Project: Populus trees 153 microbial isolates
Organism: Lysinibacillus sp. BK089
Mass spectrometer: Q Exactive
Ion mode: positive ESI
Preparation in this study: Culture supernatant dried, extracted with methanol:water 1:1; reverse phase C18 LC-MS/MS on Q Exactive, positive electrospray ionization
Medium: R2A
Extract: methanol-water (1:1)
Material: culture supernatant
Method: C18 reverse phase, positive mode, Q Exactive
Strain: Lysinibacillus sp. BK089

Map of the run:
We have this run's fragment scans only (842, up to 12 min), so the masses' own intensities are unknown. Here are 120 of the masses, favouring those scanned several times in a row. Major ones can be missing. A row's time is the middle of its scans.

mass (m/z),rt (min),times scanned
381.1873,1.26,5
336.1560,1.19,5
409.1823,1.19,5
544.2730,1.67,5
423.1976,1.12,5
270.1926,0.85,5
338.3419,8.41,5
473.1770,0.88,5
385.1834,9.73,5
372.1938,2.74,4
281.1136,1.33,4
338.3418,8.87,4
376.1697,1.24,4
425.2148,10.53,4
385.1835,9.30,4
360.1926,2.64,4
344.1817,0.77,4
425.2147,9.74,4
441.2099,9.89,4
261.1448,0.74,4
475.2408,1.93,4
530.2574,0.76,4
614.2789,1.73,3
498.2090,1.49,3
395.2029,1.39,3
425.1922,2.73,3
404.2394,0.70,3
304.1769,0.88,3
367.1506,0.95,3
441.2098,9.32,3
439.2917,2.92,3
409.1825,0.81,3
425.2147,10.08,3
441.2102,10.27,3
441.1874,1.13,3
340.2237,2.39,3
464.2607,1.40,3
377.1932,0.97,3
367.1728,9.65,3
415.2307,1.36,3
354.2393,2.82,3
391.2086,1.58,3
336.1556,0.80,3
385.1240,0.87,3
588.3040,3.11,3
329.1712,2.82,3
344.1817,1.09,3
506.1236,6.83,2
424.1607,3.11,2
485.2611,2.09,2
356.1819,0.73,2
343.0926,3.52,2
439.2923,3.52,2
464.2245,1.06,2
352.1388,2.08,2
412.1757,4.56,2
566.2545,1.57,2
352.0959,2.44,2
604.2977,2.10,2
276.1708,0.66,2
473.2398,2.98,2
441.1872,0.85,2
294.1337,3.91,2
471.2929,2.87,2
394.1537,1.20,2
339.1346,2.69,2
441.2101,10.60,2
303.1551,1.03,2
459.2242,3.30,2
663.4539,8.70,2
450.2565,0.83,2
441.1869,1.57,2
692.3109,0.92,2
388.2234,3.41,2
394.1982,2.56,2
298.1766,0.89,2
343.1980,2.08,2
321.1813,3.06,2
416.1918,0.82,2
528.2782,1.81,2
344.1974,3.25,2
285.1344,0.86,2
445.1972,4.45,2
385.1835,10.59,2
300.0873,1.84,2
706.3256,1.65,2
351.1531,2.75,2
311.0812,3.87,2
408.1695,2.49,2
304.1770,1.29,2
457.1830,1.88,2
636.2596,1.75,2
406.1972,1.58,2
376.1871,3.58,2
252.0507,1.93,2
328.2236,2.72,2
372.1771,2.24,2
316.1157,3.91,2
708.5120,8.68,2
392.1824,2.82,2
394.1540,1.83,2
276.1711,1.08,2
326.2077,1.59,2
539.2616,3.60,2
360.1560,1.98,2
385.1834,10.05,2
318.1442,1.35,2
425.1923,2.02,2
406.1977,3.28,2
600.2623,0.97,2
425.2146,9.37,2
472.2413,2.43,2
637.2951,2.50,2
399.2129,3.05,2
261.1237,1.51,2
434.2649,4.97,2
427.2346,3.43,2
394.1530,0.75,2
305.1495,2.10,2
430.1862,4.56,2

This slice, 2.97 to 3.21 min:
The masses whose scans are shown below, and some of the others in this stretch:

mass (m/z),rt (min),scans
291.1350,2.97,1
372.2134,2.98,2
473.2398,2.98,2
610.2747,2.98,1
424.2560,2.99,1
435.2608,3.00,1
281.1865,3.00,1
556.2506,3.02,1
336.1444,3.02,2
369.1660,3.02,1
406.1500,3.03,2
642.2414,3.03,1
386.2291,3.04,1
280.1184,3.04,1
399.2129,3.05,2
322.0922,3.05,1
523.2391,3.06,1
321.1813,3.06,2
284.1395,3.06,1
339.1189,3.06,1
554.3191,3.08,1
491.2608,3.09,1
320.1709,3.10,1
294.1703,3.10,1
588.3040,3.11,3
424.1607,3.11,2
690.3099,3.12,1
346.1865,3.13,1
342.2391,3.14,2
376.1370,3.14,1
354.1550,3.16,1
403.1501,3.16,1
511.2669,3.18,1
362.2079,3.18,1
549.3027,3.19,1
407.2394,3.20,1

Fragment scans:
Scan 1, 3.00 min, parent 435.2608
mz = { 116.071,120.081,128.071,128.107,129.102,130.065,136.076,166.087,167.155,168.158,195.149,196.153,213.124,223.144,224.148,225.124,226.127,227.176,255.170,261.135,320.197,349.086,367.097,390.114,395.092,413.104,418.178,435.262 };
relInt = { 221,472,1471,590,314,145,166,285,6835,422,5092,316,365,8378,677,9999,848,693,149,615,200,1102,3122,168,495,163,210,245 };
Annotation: Likely formula C22H34N4O5 ([M+H]+, ion C22H35N4O5+). (p = 0.81).
Peak formulas, by exact mass: 128.071 C6H10NO2+; 128.107 C7H14NO+; 167.155 C10H19N2+; 195.149 C11H19N2O+; 223.144 C12H19N2O2+; 225.124 C11H17N2O3+; 227.176 C12H23N2O2+; 261.135 C13H17N4O2+; 435.262 C22H35N4O5+ (precursor)

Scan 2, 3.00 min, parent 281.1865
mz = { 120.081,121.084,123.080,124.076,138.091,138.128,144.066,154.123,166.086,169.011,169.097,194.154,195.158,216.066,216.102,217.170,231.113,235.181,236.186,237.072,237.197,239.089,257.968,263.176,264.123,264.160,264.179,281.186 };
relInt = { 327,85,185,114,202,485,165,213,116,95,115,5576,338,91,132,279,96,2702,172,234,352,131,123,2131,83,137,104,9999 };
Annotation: Composition C15H25N2O3+; not identified further. (p = 0.99).
Peak formulas, by exact mass: 138.128 C9H16N+; 194.154 C12H20NO+ loss of C3H5NO2; 217.170 C14H21N2+ loss of CH2O2 + H2O; 235.181 C14H23N2O+ loss of CH2O2; 237.197 C14H25N2O+ loss of CO2; 263.176 C15H23N2O2+ loss of H2O; 281.186 C15H25N2O3+ (precursor)

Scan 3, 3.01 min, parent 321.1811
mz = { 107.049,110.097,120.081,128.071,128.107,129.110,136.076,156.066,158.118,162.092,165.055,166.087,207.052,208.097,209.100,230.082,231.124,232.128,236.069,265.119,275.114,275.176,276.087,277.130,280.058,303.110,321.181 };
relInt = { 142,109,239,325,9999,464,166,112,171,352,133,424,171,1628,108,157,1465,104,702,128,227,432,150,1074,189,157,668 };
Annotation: Likely formula C17H24N2O4 ([M+H]+, ion C17H25N2O4+). (p = 0.96). Class: Carboxylic acids and derivatives.
Peak formulas, by exact mass: 128.107 C7H14NO+; 166.087 C9H12NO2+; 208.097 C11H14NO3+; 275.176 C16H23N2O2+ loss of CH2O2; 321.181 C17H25N2O4+ (precursor)

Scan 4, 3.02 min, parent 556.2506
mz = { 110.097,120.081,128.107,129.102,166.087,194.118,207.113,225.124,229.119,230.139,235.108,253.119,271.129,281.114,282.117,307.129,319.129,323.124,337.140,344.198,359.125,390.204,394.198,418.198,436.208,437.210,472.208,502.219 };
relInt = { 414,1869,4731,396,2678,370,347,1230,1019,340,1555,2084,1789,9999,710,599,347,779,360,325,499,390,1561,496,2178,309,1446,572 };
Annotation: Likely formula C25H37N3O11 ([M+H]+, ion C25H38N3O11+). (p = 0.98).
Peak formulas, by exact mass: 110.097 C7H12N+; 128.107 C7H14NO+; 166.087 C9H12NO2+; 225.124 C11H17N2O3+; 229.119 C10H17N2O4+; 235.108 C12H15N2O3+; 253.119 C12H17N2O4+; 271.129 C12H19N2O5+; 281.114 C13H17N2O5+; 307.129 C15H19N2O5+; 323.124 C15H19N2O6+; 394.198 C19H28N3O6+; 418.198 C21H28N3O6+; 436.208 C21H30N3O7+; 472.208 C24H30N3O7+; 502.219 C25H32N3O8+ loss of 3 H2O

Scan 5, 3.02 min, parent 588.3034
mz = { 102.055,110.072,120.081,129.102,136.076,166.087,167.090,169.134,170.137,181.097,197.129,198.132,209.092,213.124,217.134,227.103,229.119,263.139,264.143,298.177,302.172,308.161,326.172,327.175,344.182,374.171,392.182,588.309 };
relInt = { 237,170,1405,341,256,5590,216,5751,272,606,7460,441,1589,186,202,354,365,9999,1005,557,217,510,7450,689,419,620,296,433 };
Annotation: [M+H]+ of C29H41N5O8; probably CC(C)C(NC(=O)C1CCCN1)C(=O)NC(CCC(=O)O)C(=O)N1CCCC1C(=O)NC(Cc1ccccc1)C(=O)O or a near isomer. (p = 0.80). Class: Polypeptides.
Peak formulas, by exact mass: 166.087 C9H12NO2+; 169.134 C9H17N2O+; 181.097 C9H13N2O2+; 197.129 C10H17N2O2+; 209.092 C10H13N2O3+; 263.139 C14H19N2O3+; 298.177 C14H24N3O4+; 308.161 C15H22N3O4+; 326.172 C15H24N3O5+; 344.182 C15H26N3O6+; 374.171 C19H24N3O5+; 588.309 C29H42N5O8+ (precursor)

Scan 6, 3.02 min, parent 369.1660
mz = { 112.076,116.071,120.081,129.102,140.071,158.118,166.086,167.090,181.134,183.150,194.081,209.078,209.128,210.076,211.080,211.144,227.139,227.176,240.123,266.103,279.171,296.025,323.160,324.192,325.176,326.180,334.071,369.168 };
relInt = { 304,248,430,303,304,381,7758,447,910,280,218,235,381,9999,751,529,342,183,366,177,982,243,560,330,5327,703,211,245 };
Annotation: Likely formula C17H24N2O7 ([M+H]+, ion C17H25N2O7+). (p = 0.86). Class: Carboxylic acids and derivatives.
Peak formulas, by exact mass: 166.086 C9H12NO2+; 181.134 C10H17N2O+; 210.076 C10H12NO4+; 211.144 C11H19N2O2+; 279.171 C15H23N2O3+ loss of C2H2O4; 323.160 C16H23N2O5+ loss of CH2O2; 325.176 C16H25N2O5+ loss of CO2; 369.168 C17H25N2O7+ (precursor)

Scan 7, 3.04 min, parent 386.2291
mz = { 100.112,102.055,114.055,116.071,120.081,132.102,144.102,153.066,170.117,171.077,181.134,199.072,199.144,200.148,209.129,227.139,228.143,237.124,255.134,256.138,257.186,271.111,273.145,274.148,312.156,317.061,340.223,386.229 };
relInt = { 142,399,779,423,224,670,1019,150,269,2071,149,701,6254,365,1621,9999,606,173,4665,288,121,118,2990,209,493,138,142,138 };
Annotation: Likely formula C18H31N3O6 ([M+H]+, ion C18H32N3O6+). (p = 0.76).
Peak formulas, by exact mass: 114.055 C5H8NO2+; 116.071 C5H10NO2+; 132.102 C6H14NO2+; 144.102 C7H14NO2+; 171.077 C7H11N2O3+; 199.072 C8H11N2O4+; 199.144 C10H19N2O2+; 209.129 C11H17N2O2+; 227.139 C11H19N2O3+; 255.134 C12H19N2O4+; 273.145 C12H21N2O5+; 312.156 C14H22N3O5+ loss of C4H10O; 386.229 C18H32N3O6+ (precursor)

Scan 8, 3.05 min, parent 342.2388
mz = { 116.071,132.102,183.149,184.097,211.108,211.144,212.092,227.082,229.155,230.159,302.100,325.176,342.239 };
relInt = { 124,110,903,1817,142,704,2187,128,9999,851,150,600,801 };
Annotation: diprotin A, CCC(C)C(N)C(=O)N1CCCC1C(=O)NC(C(=O)O)C(C)CC or a close isomer (C17H31N3O4, [M+H]+). (p = 0.92).
Structure candidates for C17H31N3O4 [M+H]+, most likely first: diprotin A, CCC(C)C(N)C(=O)N1CCCC1C(=O)NC(C(=O)O)C(C)CC: 39%; Ile-Pro-Leu, CCC(C)C(N)C(=O)N1CCCC1C(=O)NC(CC(C)C)C(=O)O: 6%; Leu-Pro-Ile, CCC(C)C(NC(=O)C1CCCN1C(=O)C(N)CC(C)C)C(=O)O: 5%; not listed: 50%
Peak formulas, by exact mass: 183.149 C10H19N2O+; 184.097 C9H14NO3+; 211.144 C11H19N2O2+; 212.092 C10H14NO4+; 229.155 C11H21N2O3+; 342.239 C17H32N3O4+ (precursor)

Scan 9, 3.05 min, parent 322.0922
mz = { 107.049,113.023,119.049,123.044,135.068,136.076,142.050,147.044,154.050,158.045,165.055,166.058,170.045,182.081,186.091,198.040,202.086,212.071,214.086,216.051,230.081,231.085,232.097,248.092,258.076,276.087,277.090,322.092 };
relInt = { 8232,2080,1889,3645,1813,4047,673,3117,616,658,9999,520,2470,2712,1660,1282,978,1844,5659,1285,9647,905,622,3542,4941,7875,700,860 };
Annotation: Composition C15H16NO7+; not identified further. (p = 1.00).
Peak formulas, by exact mass: 107.049 C7H7O+; 113.023 C5H5O3+; 119.049 C8H7O+; 123.044 C7H7O2+; 135.068 C8H9NO+•; 136.076 C8H10NO+; 142.050 C6H8NO3+; 147.044 C9H7O2+; 154.050 C7H8NO3+; 158.045 C6H8NO4+; 165.055 C9H9O3+; 170.045 C7H8NO4+; 182.081 C9H12NO3+; 186.091 C12H12NO+; 198.040 C8H8NO5+; 202.086 C12H12NO2+; 212.071 C13H10NO2+; 214.086 C13H12NO2+; 216.051 C8H10NO6+; 230.081 C13H12NO3+ loss of C2H4O4; 232.097 C13H14NO3+ loss of C2H2O4; 248.092 C13H14NO4+ loss of C2H2O3; 258.076 C14H12NO4+ loss of CH2O2 + H2O; 276.087 C14H14NO5+ loss of CH2O2; 322.092 C15H16NO7+ (precursor)

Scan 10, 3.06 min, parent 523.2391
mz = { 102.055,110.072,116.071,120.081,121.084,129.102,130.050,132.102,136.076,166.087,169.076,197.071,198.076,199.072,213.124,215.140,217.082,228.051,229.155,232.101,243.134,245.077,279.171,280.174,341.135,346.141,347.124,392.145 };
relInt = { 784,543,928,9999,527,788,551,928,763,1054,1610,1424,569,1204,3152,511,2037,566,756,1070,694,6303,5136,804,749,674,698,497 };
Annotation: Likely formula C24H34N4O9 ([M+H]+, ion C24H35N4O9+). (p = 0.99). Class: Polypeptides.
Peak formulas, by exact mass: 102.055 C4H8NO2+; 110.072 C5H8N3+; 116.071 C5H10NO2+; 130.050 C5H8NO3+; 132.102 C6H14NO2+; 136.076 C8H10NO+; 166.087 C9H12NO2+; 169.076 C11H9N2+; 197.071 C12H9N2O+; 199.072 C8H11N2O4+; 213.124 C10H17N2O3+; 215.140 C10H19N2O3+; 217.082 C8H13N2O5+; 228.051 C9H10NO6+; 229.155 C11H21N2O3+; 243.134 C11H19N2O4+; 245.077 C9H13N2O6+; 279.171 C15H23N2O3+; 341.135 C15H21N2O7+; 346.141 C17H20N3O5+; 347.124 C17H19N2O6+; 392.145 C18H22N3O7+

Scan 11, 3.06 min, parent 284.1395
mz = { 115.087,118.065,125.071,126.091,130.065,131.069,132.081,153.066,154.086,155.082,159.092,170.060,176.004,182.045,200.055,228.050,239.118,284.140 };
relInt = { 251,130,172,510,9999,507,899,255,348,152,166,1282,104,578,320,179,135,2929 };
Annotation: [M+H]+, C16H17N3O2, O=C1NC(Cc2c[nH]c3ccccc23)C(=O)N2CCCC12, cyclo(L-Trp-L-Pro) [level 2] Regioisomers cannot be ruled out by MS2. Belongs to Organic acids and derivatives / Carboxylic acids and derivatives.
Peak formulas, by exact mass: 115.087 C5H11N2O+; 118.065 C8H8N+ from *c1c[nH]c2ccccc12; 125.071 C6H9N2O+; 130.065 C9H8N+ indolylmethyl (quinolinium); 132.081 C9H10N+ from *Cc1c[nH]c2ccccc12; 153.066 C7H9N2O2+ from *C1NC(=O)C2CCCN2C1=O; 155.082 C7H11N2O2+ from *C1NC(=O)C2CCCN2C1=O; 159.092 C10H11N2+ tryptophan immonium; 170.060 C11H8NO+; 239.118 C15H15N2O+ loss of CH3NO; 284.140 C16H18N3O2+ (precursor)

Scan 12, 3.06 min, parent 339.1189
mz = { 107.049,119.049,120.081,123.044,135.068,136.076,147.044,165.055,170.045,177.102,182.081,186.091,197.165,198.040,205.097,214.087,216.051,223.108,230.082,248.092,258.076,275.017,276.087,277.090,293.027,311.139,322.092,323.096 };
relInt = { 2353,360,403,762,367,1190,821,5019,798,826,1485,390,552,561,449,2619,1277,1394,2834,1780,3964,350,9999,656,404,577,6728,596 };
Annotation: Composition C15H19N2O7+; not identified further. (p = 1.00). Class: Carboxylic acids and derivatives.
Peak formulas, by exact mass: 107.049 C7H7O+; 123.044 C7H7O2+; 136.076 C8H10NO+; 147.044 C9H7O2+; 165.055 C9H9O3+; 170.045 C7H8NO4+; 177.102 C10H13N2O+; 182.081 C9H12NO3+; 198.040 C8H8NO5+; 205.097 C11H13N2O2+; 214.087 C13H12NO2+; 216.051 C8H10NO6+; 223.108 C11H15N2O3+; 230.082 C13H12NO3+; 248.092 C13H14NO4+ loss of C2H5NO3; 258.076 C14H12NO4+; 276.087 C14H14NO5+ loss of CH5NO2; 322.092 C15H16NO7+ loss of NH3

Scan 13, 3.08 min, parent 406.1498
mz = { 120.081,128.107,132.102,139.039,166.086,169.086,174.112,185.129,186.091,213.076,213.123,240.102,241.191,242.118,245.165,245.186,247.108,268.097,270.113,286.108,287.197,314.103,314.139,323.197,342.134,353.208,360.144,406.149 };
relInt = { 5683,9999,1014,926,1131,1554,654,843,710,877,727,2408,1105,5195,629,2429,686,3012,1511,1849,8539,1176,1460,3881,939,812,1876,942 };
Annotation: Best ion formula, uncertain: C20H24NO8+. (p = 0.75).
Peak formulas, by exact mass: 128.107 C7H14NO+; 132.102 C6H14NO2+; 139.039 C7H7O3+; 166.086 C9H12NO2+; 169.086 C9H13O3+; 174.112 C8H16NO3+; 186.091 C12H12NO+; 213.076 C10H13O5+; 240.102 C15H14NO2+; 242.118 C15H16NO2+; 268.097 C16H14NO3+; 270.113 C16H16NO3+; 286.108 C16H16NO4+; 314.103 C17H16NO5+ loss of C3H8O3; 314.139 C18H20NO4+ loss of C2H4O4; 342.134 C19H20NO5+ loss of CH2O2 + H2O; 360.144 C19H22NO6+ loss of CH2O2; 406.149 C20H24NO8+ (precursor)

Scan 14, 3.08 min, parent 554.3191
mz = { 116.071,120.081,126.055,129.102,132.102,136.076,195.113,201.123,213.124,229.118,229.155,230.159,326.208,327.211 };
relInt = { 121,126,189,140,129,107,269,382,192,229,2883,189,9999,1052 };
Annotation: Likely formula C26H43N5O8 ([M+H]+, ion C26H44N5O8+). (p = 0.92). Class: Polypeptides.
Structure candidates for C26H43N5O8 [M+H]+, most likely first: CCC(C)C(NC(=O)C1CCCN1C(=O)C1CCCN1C(=O)C(NC(=O)C(N)CC(=O)O)C(C)CC)C(=O)O (in silico): 8%; CCC(C)C(NC(=O)C(N)CC(=O)O)C(=O)N1CCCC1C(=O)N1CCCC1C(=O)NC(CC(C)C)C(=O)O (in silico): 3%; not listed: 89%
Peak formulas, by exact mass: 229.155 C11H21N2O3+; 326.208 C16H28N3O4+

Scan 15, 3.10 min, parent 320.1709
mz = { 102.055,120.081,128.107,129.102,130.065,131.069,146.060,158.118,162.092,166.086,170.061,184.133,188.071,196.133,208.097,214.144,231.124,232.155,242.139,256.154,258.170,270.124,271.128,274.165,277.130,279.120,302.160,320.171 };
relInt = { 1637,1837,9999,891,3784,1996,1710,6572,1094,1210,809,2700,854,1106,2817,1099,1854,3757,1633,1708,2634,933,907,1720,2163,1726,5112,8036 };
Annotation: Likely formula C14H25NO7 ([M+H]+, ion C14H26NO7+). (p = 0.70).
Peak formulas, by exact mass: 102.055 C4H8NO2+; 128.107 C7H14NO+; 130.065 C9H8N+; 146.060 C9H8NO+; 158.118 C8H16NO2+; 162.092 C10H12NO+; 166.086 C9H12NO2+; 170.061 C11H8NO+; 184.133 C10H18NO2+; 188.071 C11H10NO2+; 196.133 C11H18NO2+; 208.097 C11H14NO3+; 214.144 C11H20NO3+; 232.155 C11H22NO4+ loss of C3H4O3; 242.139 C12H20NO4+ loss of C2H6O3; 256.154 C13H22NO4+ loss of CH2O2 + H2O; 258.170 C13H24NO4+ loss of CH2O3; 274.165 C13H24NO5+ loss of CH2O2; 302.160 C14H24NO6+ loss of H2O; 320.171 C14H26NO7+ (precursor)

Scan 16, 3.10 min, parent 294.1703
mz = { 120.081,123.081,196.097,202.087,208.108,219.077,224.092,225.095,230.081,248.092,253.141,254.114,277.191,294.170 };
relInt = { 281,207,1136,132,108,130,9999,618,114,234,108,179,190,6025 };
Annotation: Best ion formula, uncertain: C16H24NO4+. (p = 0.69).
Peak formulas, by exact mass: 196.097 C10H14NO3+ loss of C6H10O; 224.092 C11H14NO4+ loss of C5H10; 294.170 C16H24NO4+ (precursor)

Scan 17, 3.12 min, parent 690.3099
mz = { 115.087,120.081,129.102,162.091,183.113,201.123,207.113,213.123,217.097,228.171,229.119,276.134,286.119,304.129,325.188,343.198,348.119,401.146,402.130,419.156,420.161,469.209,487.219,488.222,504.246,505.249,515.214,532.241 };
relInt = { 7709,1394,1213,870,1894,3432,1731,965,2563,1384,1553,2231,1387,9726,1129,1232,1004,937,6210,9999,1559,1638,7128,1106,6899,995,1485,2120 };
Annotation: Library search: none. Formula: undetermined. Small ions: 115.087 C5H11N2O+.

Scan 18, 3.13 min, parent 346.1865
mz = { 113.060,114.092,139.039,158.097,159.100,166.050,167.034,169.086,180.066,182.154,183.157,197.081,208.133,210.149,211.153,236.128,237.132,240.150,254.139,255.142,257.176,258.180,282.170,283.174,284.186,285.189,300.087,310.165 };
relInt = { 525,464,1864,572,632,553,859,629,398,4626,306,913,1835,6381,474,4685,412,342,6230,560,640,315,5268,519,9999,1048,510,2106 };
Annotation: Composition C16H28NO7+; not identified further. (p = 0.95).
Peak formulas, by exact mass: 113.060 C6H9O2+; 114.092 C6H12NO+; 139.039 C7H7O3+; 158.097 C11H12N+; 166.050 C8H8NO3+; 167.034 C8H7O4+; 169.086 C9H13O3+; 182.154 C11H20NO+; 197.081 C10H13O4+; 208.133 C12H18NO2+; 210.149 C12H20NO2+; 236.128 C13H18NO3+; 254.139 C13H20NO4+ loss of C3H8O3; 282.170 C15H24NO4+ loss of CH2O2 + H2O; 284.186 C15H26NO4+ loss of CH2O3; 310.165 C16H24NO5+ loss of 2 H2O

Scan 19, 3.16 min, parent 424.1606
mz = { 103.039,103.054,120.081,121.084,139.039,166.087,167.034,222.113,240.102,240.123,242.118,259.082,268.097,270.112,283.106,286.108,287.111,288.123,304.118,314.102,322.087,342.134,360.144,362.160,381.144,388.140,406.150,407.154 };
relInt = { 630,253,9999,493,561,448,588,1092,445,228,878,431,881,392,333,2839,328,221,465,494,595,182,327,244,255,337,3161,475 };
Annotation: Composition C20H26NO9+; not identified further. (p = 1.00).
Peak formulas, by exact mass: 103.039 C4H7O3+; 139.039 C7H7O3+; 166.087 C9H12NO2+; 167.034 C8H7O4+; 222.113 C12H16NO3+; 240.102 C15H14NO2+; 242.118 C15H16NO2+; 259.082 C11H15O7+; 286.108 C16H16NO4+; 304.118 C16H18NO5+; 314.102 C17H16NO5+; 406.150 C20H24NO8+ loss of H2O

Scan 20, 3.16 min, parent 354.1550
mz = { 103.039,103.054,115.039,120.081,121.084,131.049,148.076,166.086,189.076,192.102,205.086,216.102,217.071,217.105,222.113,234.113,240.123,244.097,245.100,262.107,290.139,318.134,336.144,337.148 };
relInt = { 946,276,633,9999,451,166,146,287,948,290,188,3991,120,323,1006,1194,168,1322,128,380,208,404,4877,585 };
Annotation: Likely formula C17H23NO7 ([M+H]+, ion C17H24NO7+). (p = 1.00). Class: Carboxylic acids and derivatives.
Peak formulas, by exact mass: 103.039 C4H7O3+; 115.039 C5H7O3+; 189.076 C8H13O5+; 216.102 C13H14NO2+; 222.113 C12H16NO3+; 234.113 C13H16NO3+; 244.097 C14H14NO3+; 318.134 C17H20NO5+ loss of 2 H2O; 336.144 C17H22NO6+ loss of H2O

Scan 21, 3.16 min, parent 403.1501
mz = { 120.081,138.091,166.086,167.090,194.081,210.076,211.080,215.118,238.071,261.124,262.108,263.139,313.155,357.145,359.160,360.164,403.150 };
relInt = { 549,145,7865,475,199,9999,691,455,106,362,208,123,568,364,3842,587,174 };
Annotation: Likely formula C20H22N2O7 ([M+H]+, ion C20H23N2O7+). (p = 0.89). Class: Carboxylic acids and derivatives.
Peak formulas, by exact mass: 166.086 C9H12NO2+; 210.076 C10H12NO4+; 215.118 C13H15N2O+; 313.155 C18H21N2O3+ loss of C2H2O4; 359.160 C19H23N2O5+ loss of CO2; 403.150 C20H23N2O7+ (precursor)

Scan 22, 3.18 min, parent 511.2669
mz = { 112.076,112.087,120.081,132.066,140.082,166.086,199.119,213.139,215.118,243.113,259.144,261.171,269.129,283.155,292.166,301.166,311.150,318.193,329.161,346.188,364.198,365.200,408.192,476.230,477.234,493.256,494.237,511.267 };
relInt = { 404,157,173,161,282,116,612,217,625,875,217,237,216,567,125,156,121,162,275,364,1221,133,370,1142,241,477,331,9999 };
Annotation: Likely formula C26H34N6O5 ([M+H]+, ion C26H35N6O5+). (p = 0.99). Class: Polypeptides.
Peak formulas, by exact mass: 112.076 C6H10NO+; 112.087 C5H10N3+; 132.066 C5H10NO3+; 140.082 C6H10N3O+; 166.086 C9H12NO2+; 199.119 C8H15N4O2+; 213.139 C14H17N2+; 215.118 C13H15N2O+; 243.113 C14H15N2O2+; 259.144 C15H19N2O2+; 261.171 C14H21N4O+; 269.129 C16H17N2O2+; 283.155 C16H19N4O+; 292.166 C15H22N3O3+; 301.166 C16H21N4O2+; 311.150 C17H19N4O2+; 318.193 C16H24N5O2+; 329.161 C17H21N4O3+; 346.188 C17H24N5O3+; 364.198 C17H26N5O4+; 408.192 C23H26N3O4+; 476.230 C26H30N5O4+ loss of H2O + NH3; 493.256 C26H33N6O4+ loss of H2O; 511.267 C26H35N6O5+ (precursor)

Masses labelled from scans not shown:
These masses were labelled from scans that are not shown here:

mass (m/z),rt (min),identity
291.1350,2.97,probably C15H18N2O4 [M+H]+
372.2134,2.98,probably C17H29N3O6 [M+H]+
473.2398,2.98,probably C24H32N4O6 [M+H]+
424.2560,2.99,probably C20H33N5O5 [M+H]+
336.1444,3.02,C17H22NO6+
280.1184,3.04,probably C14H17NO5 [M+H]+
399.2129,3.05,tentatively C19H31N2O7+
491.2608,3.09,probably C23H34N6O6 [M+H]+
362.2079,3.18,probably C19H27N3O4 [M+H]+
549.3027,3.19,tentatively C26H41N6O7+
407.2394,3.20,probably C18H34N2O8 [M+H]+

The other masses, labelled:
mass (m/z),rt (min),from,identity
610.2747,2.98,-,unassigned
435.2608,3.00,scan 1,probably C22H34N4O5 [M+H]+
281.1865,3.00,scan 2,C15H25N2O3+
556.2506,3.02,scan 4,probably C25H37N3O11 [M+H]+
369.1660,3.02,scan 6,probably C17H24N2O7 [M+H]+
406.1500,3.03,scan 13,tentatively C20H24NO8+
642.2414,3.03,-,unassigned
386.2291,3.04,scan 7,probably C18H31N3O6 [M+H]+
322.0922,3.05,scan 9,C15H16NO7+
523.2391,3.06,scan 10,probably C24H34N4O9 [M+H]+
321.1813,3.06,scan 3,probably C17H24N2O4 [M+H]+
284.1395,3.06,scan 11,"putatively cyclo(L-Trp-L-Pro), C16H17N3O2 [M+H]+"
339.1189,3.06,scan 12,C15H19N2O7+
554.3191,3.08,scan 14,probably C26H43N5O8 [M+H]+
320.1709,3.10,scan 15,probably C14H25NO7 [M+H]+
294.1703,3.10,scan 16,tentatively C16H24NO4+
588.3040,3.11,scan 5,"likely CC(C)C(NC(=O)C1CCCN1)C(=O)NC(CCC(=O)O)C(=O)N1CCCC1C(=O)NC(Cc1ccccc1)C(=O)O or an isomer, C29H41N5O8 [M+H]+"
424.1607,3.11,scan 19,C20H26NO9+
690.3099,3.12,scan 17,unassigned
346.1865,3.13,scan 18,C16H28NO7+
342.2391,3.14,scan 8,"diprotin A or an isomer, C17H31N3O4 [M+H]+"
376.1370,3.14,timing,probably [M+Na]+ of the molecule that gives 354.1550 (C17H23NO7)
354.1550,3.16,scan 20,probably C17H23NO7 [M+H]+
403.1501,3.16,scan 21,probably C20H22N2O7 [M+H]+
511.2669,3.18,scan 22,probably C26H34N6O5 [M+H]+

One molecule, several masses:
- At 3.16 min, 2 masses probably come from one molecule, C17H23NO7: 354.1550 [M+H]+ and 376.1370 [M+Na]+.